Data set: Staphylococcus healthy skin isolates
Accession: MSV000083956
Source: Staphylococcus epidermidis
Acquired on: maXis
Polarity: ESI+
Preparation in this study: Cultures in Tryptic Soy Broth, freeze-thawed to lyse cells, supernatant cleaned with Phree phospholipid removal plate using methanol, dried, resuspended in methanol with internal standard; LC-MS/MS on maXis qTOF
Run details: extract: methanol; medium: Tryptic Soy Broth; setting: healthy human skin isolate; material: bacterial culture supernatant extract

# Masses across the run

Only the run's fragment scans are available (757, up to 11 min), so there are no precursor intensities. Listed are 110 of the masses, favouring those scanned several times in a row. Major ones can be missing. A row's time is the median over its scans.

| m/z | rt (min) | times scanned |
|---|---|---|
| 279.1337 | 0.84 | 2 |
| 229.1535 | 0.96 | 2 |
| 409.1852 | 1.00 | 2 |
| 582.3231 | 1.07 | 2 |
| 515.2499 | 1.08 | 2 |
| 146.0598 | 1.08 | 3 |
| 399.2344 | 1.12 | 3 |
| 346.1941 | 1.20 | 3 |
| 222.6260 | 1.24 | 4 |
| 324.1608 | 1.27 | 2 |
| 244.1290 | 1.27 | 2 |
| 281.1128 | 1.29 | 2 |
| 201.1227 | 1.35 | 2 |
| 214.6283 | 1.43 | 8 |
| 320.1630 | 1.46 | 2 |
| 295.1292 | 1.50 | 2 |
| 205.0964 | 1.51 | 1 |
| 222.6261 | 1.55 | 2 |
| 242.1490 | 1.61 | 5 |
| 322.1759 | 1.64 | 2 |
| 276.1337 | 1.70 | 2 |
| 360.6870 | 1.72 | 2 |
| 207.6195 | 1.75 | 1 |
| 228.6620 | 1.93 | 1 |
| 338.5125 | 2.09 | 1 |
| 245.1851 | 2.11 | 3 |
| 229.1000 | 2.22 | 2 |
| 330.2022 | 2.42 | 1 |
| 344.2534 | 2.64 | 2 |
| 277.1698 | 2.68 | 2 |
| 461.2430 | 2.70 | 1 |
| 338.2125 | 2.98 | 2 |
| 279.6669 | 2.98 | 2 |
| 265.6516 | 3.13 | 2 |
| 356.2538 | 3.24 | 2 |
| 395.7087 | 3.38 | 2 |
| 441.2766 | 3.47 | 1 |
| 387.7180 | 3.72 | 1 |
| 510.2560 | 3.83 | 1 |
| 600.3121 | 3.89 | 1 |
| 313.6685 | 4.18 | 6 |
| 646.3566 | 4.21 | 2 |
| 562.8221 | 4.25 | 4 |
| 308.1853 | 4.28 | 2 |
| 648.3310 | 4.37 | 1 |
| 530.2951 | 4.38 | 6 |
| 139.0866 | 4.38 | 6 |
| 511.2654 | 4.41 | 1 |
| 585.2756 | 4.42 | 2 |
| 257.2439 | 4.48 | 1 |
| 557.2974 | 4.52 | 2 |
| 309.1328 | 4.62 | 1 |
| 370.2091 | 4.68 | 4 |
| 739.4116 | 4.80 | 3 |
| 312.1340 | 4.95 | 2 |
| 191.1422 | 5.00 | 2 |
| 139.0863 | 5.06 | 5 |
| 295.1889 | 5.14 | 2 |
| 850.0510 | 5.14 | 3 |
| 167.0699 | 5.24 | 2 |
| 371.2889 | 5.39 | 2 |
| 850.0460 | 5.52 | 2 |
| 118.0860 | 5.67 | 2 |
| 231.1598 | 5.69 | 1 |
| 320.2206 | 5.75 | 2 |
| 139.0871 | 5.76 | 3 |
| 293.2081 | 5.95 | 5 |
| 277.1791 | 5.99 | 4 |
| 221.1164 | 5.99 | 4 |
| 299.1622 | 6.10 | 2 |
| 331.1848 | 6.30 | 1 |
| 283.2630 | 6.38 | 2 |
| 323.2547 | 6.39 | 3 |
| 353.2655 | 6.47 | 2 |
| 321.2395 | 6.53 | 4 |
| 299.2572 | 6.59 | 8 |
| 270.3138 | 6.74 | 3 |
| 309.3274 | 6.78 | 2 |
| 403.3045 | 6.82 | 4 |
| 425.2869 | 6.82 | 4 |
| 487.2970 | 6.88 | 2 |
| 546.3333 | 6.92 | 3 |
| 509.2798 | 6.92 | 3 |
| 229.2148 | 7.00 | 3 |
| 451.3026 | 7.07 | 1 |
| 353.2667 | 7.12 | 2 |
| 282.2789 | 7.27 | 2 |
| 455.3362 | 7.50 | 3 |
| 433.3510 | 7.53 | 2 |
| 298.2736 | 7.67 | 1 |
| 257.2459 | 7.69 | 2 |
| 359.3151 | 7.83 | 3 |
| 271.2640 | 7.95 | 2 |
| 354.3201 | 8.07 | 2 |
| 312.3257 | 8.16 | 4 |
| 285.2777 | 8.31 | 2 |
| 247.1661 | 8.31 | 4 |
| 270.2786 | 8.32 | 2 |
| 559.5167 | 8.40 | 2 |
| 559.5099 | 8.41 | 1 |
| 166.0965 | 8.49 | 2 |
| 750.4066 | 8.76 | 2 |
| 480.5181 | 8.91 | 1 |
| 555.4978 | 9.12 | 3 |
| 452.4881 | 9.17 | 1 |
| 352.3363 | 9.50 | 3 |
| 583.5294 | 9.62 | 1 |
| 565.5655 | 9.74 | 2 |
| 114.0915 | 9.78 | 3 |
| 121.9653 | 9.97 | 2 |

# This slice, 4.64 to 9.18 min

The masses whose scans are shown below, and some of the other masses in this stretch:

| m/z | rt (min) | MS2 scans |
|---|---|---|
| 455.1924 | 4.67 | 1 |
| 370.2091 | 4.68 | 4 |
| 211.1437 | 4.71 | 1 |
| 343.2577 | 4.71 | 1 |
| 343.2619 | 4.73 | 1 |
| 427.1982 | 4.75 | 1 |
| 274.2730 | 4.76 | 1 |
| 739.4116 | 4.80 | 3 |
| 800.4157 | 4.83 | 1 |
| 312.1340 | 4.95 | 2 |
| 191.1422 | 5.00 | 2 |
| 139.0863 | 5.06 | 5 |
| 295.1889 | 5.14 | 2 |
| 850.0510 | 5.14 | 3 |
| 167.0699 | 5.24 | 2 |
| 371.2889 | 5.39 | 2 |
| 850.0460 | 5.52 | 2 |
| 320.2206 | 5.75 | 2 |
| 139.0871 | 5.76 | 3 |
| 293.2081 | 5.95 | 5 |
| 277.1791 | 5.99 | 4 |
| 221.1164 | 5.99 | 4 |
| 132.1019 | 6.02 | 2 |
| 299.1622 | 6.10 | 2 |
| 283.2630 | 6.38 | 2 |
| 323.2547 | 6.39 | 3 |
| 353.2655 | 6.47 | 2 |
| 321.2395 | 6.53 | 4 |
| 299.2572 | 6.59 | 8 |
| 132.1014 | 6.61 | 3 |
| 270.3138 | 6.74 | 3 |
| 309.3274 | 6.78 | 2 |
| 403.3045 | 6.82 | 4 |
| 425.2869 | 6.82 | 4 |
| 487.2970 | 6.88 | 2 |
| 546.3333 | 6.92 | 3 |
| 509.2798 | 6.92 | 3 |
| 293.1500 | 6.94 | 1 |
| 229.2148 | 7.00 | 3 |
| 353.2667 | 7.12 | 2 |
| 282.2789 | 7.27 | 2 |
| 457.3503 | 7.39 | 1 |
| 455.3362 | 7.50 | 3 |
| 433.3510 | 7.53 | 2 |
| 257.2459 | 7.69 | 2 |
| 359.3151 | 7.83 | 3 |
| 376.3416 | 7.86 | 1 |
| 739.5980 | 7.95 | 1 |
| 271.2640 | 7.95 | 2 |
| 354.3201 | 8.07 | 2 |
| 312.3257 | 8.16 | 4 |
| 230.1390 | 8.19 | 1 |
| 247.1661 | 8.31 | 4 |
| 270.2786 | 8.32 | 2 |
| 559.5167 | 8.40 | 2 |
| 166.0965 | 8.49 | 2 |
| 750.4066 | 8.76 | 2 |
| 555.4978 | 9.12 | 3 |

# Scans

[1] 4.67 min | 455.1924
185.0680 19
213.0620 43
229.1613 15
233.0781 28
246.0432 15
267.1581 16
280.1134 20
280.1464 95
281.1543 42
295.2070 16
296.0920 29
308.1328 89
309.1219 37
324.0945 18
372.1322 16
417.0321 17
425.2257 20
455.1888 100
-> Candidate ion formulas, none certain: C23H27N4O6+ 0.13. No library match.

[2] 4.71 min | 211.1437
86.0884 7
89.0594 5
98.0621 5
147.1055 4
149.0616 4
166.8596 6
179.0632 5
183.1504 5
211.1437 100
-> Best ion formula, uncertain: C11H19N2O2+.

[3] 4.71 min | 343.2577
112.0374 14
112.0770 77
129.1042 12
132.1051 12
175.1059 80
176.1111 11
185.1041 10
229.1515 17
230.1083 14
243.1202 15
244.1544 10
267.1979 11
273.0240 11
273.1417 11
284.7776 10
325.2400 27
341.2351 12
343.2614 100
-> Best ion formula, uncertain: C18H35N2O4+. A better scan would help confirm this.
Peaks: 112.0374 = C5H6NO2+ | 112.0770 = C6H10NO+ | 175.1059 = C7H15N2O3+ | 244.1544 = C12H22NO4+ (loss of C6H13N) | 267.1979 = C16H27O3+ (loss of C2H8N2O) | 343.2614 = precursor

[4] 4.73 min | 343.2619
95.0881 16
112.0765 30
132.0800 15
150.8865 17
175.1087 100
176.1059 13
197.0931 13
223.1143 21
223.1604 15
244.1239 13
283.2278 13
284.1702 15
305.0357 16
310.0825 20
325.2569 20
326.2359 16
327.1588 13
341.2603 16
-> Best ion formula, uncertain: C18H35N2O4+. A better scan would help confirm this.

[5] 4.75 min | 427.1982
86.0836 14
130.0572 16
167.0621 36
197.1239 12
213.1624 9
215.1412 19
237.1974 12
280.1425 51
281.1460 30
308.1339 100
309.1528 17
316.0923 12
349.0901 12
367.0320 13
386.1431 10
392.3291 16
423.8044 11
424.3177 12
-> Likely formula C22H26N4O5 ([M+H]+, ion C22H27N4O5+). A better scan would help confirm this.
Ranked candidates for C22H26N4O5 [M+H]+: CC(C)CC(NC(=O)c1cc2c(cn1)[nH]c1ccccc12)C(=O)NC(C(=O)O)C(C)O 0.05 | CCC(C)C(NC(=O)c1cc2c(cn1)[nH]c1ccccc12)C(=O)NC(C(=O)O)C(C)O 0.05 | something else 0.90
Peaks: 167.0621 = C11H7N2+ | 197.1239 = C5H17N4O4+ | 213.1624 = C16H21+ | 280.1425 = C17H18N3O+ | 281.1460 = C14H21N2O4+ | 309.1528 = C14H21N4O4+ | 316.0923 = C15H14N3O5+

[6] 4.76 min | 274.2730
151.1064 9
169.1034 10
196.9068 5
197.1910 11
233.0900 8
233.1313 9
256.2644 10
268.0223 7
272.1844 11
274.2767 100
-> Best ion formula, uncertain: C16H36NO2+. A better scan would help confirm this.

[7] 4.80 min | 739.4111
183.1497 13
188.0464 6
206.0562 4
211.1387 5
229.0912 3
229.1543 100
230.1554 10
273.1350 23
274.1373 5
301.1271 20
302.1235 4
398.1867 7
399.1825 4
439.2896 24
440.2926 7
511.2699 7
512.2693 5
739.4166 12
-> Likely formula C37H54N8O8 ([M+H]+, ion C37H55N8O8+).
Peaks: 183.1497 = C10H19N2O+ | 188.0464 = C9H6N3O2+ | 739.4166 = precursor

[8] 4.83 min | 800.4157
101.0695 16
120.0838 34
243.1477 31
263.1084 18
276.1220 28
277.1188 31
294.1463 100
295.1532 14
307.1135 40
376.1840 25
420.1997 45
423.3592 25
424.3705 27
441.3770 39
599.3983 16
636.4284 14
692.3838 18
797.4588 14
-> Fragments with one fitting formula: 101.0695 C4H9N2O+. Formula: undetermined. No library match.

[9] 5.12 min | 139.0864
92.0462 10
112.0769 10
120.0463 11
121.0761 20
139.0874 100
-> Likely formula C7H10N2O ([M+H]+, ion C7H11N2O+).
Ranked candidates for C7H10N2O [M+H]+: (5-cyclopropyl-1H-imidazol-2-yl)methanol, OCc1ncc(C2CC2)[nH]1 0.37 | N-(1,3-dimethyl-2-pyridinylidene)hydroxylamine, Cc1cccn(C)c1=NO 0.18 | (4-amino-5-methyl-3-pyridinyl)methanol, Cc1cncc(CO)c1N 0.04 | 2-amino-1-pyridin-2-ylethanol, NCC(O)c1ccccn1 0.03 | something else 0.38
Peaks: 112.0769 = C6H10NO+ (loss of HCN) | 121.0761 = C7H9N2+ (loss of H2O) | 139.0874 = precursor

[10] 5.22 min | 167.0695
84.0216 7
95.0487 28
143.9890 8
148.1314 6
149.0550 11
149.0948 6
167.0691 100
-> Likely formula C9H10O3 ([M+H]+, ion C9H11O3+).
Peaks: 95.0487 = C6H7O+ (loss of C3H4O2) | 167.0691 = precursor

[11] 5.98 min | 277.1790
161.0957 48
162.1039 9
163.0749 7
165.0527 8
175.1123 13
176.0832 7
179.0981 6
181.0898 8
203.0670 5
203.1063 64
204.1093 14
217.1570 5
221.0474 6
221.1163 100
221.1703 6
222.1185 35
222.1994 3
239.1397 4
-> The ion is C17H25O3+.
Peaks: 161.0957 = C11H13O+ | 163.0749 = C10H11O2+ | 165.0527 = C9H9O3+ | 175.1123 = C12H15O+ | 203.1063 = C13H15O2+ (loss of C4H10O) | 217.1570 = C15H21O+ (loss of C2H4O2) | 221.1163 = C13H17O3+ (loss of C4H8)

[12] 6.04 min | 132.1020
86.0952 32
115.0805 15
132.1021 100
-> Likely formula C6H13NO2 ([M+H]+, ion C6H14NO2+).
Ranked candidates for C6H13NO2 [M+H]+: Leucine, CC(C)CC(N)C(=O)O 0.12 | Isoleucine, CCC(C)C(N)C(=O)O 0.05 | something else 0.83
Peaks: 86.0952 = C5H12N+ (loss of CH2O2) | 132.1021 = precursor

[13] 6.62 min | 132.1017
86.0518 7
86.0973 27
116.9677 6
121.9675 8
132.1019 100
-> Likely formula C6H13NO2 ([M+H]+, ion C6H14NO2+).
Peaks: 86.0973 = C5H12N+ (loss of CH2O2) | 132.1019 = precursor

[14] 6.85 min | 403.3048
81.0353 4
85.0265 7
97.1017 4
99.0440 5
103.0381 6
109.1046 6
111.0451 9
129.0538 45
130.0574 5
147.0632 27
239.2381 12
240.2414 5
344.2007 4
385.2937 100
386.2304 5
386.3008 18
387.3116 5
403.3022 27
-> The ion is C22H43O6+. Class: Fatty Acyls.
Ranked candidates for C22H44O7 [M+H-H2O]+: CCCCCCCCCCCCCCCC(=O)OC(C(O)CO)C(O)C(O)CO 0.13 | CCCCCCCCCCCCCCCC(=O)OC(CO)C(O)C(O)C(O)CO 0.10 | 2,3,4,5,6-pentahydroxyhexyl hexadecanoate, CCCCCCCCCCCCCCCC(=O)OCC(O)C(O)C(O)C(O)CO 0.05 | something else 0.72
Peaks: 85.0265 = C4H5O2+ | 99.0440 = C5H7O2+ | 103.0381 = C4H7O3+ | 111.0451 = C6H7O2+ | 129.0538 = C6H9O3+ | 147.0632 = C6H11O4+ | 239.2381 = C16H31O+ | 385.2937 = C22H41O5+ (loss of H2O) | 403.3022 = precursor

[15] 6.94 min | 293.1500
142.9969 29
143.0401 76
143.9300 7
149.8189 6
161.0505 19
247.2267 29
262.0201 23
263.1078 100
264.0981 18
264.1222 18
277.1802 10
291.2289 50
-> Best ion formula, uncertain: C18H22NaO2+. Another ion of the same compound would help confirm this. Much of the strong signal is not assigned to this ion.

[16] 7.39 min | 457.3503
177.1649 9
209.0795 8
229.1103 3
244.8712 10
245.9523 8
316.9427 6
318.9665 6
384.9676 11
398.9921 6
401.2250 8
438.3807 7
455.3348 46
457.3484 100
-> Candidate ion formulas, none certain: C26H49O6+ 0.08. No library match.

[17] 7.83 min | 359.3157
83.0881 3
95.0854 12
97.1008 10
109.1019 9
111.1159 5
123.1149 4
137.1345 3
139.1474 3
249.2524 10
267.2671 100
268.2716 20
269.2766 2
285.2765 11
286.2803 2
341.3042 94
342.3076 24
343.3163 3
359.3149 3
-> The ion is C21H43O4+.
Peaks: 95.0854 = C7H11+ | 97.1008 = C7H13+ | 109.1019 = C8H13+ | 111.1159 = C8H15+ | 267.2671 = C18H35O+ (loss of C3H8O3) | 285.2765 = C18H37O2+ (loss of C3H6O2) | 341.3042 = C21H41O3+ (loss of H2O) | 359.3149 = precursor

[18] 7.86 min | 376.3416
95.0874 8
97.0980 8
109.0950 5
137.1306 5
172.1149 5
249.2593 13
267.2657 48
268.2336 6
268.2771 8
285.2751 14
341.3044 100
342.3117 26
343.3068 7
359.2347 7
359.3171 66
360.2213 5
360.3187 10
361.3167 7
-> Probably MG 18:0, C21H42O4, as [M+NH4]+.
Peaks: 137.1306 = C10H17+ | 249.2593 = C18H33+ | 267.2657 = C18H35O+ | 285.2751 = C18H37O2+ (loss of C3H9NO2) | 341.3044 = C21H41O3+ (loss of H2O + NH3) | 359.3171 = C21H43O4+ (loss of NH3)

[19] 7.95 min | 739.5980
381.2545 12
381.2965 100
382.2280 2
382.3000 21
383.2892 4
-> Best ion formula, uncertain: C42H84NaO8+. A better scan would help confirm this.

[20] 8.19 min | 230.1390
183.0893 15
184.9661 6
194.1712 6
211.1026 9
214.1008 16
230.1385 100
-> Best ion formula, uncertain: C12H16N5+. Another ion of the same compound would help confirm this.

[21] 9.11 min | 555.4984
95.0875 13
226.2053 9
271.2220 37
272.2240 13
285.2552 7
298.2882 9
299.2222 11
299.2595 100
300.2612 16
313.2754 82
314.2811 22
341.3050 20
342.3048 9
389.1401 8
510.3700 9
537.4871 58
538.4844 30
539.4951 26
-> Likely formula C34H66O5 ([M+H]+, ion C34H67O5+).
Peaks: 285.2552 = C21H33+ | 299.2222 = C17H31O4+ | 299.2595 = C18H35O3+ | 313.2754 = C19H37O3+ | 341.3050 = C21H41O3+ | 537.4871 = C34H65O4+ (loss of H2O)

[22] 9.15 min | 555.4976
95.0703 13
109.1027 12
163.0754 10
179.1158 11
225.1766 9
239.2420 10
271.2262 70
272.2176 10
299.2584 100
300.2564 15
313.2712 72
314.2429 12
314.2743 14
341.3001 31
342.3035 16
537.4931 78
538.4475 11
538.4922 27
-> Likely formula C34H66O5 ([M+H]+, ion C34H67O5+).
Peaks: 109.1027 = C8H13+ | 163.0754 = C10H11O2+ | 271.2262 = C16H31O3+ | 299.2584 = C18H35O3+ | 313.2712 = C19H37O3+ | 537.4931 = C34H65O4+ (loss of H2O)

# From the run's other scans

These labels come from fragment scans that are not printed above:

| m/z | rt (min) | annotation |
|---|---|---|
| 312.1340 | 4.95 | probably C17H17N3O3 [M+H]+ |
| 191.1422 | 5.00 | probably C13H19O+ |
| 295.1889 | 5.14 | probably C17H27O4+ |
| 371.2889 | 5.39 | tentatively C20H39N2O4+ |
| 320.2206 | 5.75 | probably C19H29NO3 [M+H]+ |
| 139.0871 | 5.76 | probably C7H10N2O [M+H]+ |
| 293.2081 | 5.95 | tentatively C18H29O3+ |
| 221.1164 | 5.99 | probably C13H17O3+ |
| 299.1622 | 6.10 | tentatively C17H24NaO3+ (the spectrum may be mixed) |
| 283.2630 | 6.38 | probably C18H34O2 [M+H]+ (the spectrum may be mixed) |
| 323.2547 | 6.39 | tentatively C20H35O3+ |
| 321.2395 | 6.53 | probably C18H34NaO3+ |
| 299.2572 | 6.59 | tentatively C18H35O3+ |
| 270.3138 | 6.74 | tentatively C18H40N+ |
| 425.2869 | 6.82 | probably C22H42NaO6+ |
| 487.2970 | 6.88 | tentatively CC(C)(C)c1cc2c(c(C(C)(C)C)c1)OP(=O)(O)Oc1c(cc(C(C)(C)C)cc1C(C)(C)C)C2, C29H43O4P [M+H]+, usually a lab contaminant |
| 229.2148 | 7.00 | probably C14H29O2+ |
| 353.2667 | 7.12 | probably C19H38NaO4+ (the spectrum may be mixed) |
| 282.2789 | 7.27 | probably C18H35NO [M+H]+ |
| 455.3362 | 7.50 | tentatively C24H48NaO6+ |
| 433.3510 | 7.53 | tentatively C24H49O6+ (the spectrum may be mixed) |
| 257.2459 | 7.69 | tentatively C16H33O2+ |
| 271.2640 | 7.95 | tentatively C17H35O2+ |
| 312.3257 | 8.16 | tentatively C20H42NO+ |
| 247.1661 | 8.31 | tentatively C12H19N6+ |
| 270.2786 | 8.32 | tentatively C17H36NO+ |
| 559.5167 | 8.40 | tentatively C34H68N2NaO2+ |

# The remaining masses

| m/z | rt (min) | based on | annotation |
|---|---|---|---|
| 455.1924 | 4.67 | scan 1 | unknown |
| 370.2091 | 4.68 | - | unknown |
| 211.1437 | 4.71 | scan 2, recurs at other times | tentatively C11H19N2O2+ (perhaps background, or a peak's tail) |
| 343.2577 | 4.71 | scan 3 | tentatively C18H35N2O4+ |
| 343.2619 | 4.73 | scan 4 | tentatively C18H35N2O4+ |
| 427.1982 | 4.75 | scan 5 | probably C22H26N4O5 [M+H]+ |
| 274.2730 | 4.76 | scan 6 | tentatively C16H36NO2+ |
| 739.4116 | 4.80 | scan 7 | probably C37H54N8O8 [M+H]+ |
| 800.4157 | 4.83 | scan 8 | unknown |
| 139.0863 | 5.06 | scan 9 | probably C7H10N2O [M+H]+ |
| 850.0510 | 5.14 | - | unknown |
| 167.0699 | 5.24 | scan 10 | probably C9H10O3 [M+H]+ |
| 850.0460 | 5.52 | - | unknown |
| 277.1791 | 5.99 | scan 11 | C17H25O3+ |
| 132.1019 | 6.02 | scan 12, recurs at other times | probably C6H13NO2 [M+H]+ (perhaps background, or a peak's tail) |
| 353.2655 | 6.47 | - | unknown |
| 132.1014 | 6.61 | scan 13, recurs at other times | probably C6H13NO2 [M+H]+ (perhaps background, or a peak's tail) |
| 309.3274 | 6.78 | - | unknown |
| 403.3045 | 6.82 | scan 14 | C22H43O6+ |
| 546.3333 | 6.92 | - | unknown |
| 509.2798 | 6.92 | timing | probably [M+Na]+ of the molecule that gives 487.2970 (C29H43O4P), usually a lab contaminant |
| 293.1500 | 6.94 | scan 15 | tentatively C18H22NaO2+ (the spectrum may be mixed) |
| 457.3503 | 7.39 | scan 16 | unknown |
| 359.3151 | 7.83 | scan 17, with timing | probably [M+H]+ of the molecule that gives 376.3416 (likely MG 18:0) |
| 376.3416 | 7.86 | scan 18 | likely MG 18:0, C21H42O4 [M+NH4]+ |
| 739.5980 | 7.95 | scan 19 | tentatively C42H84NaO8+ |
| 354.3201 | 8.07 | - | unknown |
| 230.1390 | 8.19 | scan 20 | tentatively C12H16N5+ |
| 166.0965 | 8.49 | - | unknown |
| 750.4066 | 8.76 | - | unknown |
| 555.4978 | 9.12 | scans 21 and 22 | probably C34H66O5 [M+H]+ |

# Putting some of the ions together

- At 6.88 min, 2 masses probably come from one molecule, tentatively CC(C)(C)c1cc2c(c(C(C)(C)C)c1)OP(=O)(O)Oc1c(cc(C(C)(C)C)cc1C(C)(C)C)C2 (C29H43O4P), usually a lab contaminant: 487.2970 [M+H]+ and 509.2798 [M+Na]+.
- At 7.86 min, 2 masses probably come from one molecule, likely MG 18:0 (C21H42O4): 376.3416 [M+NH4]+ and 359.3151 [M+H]+.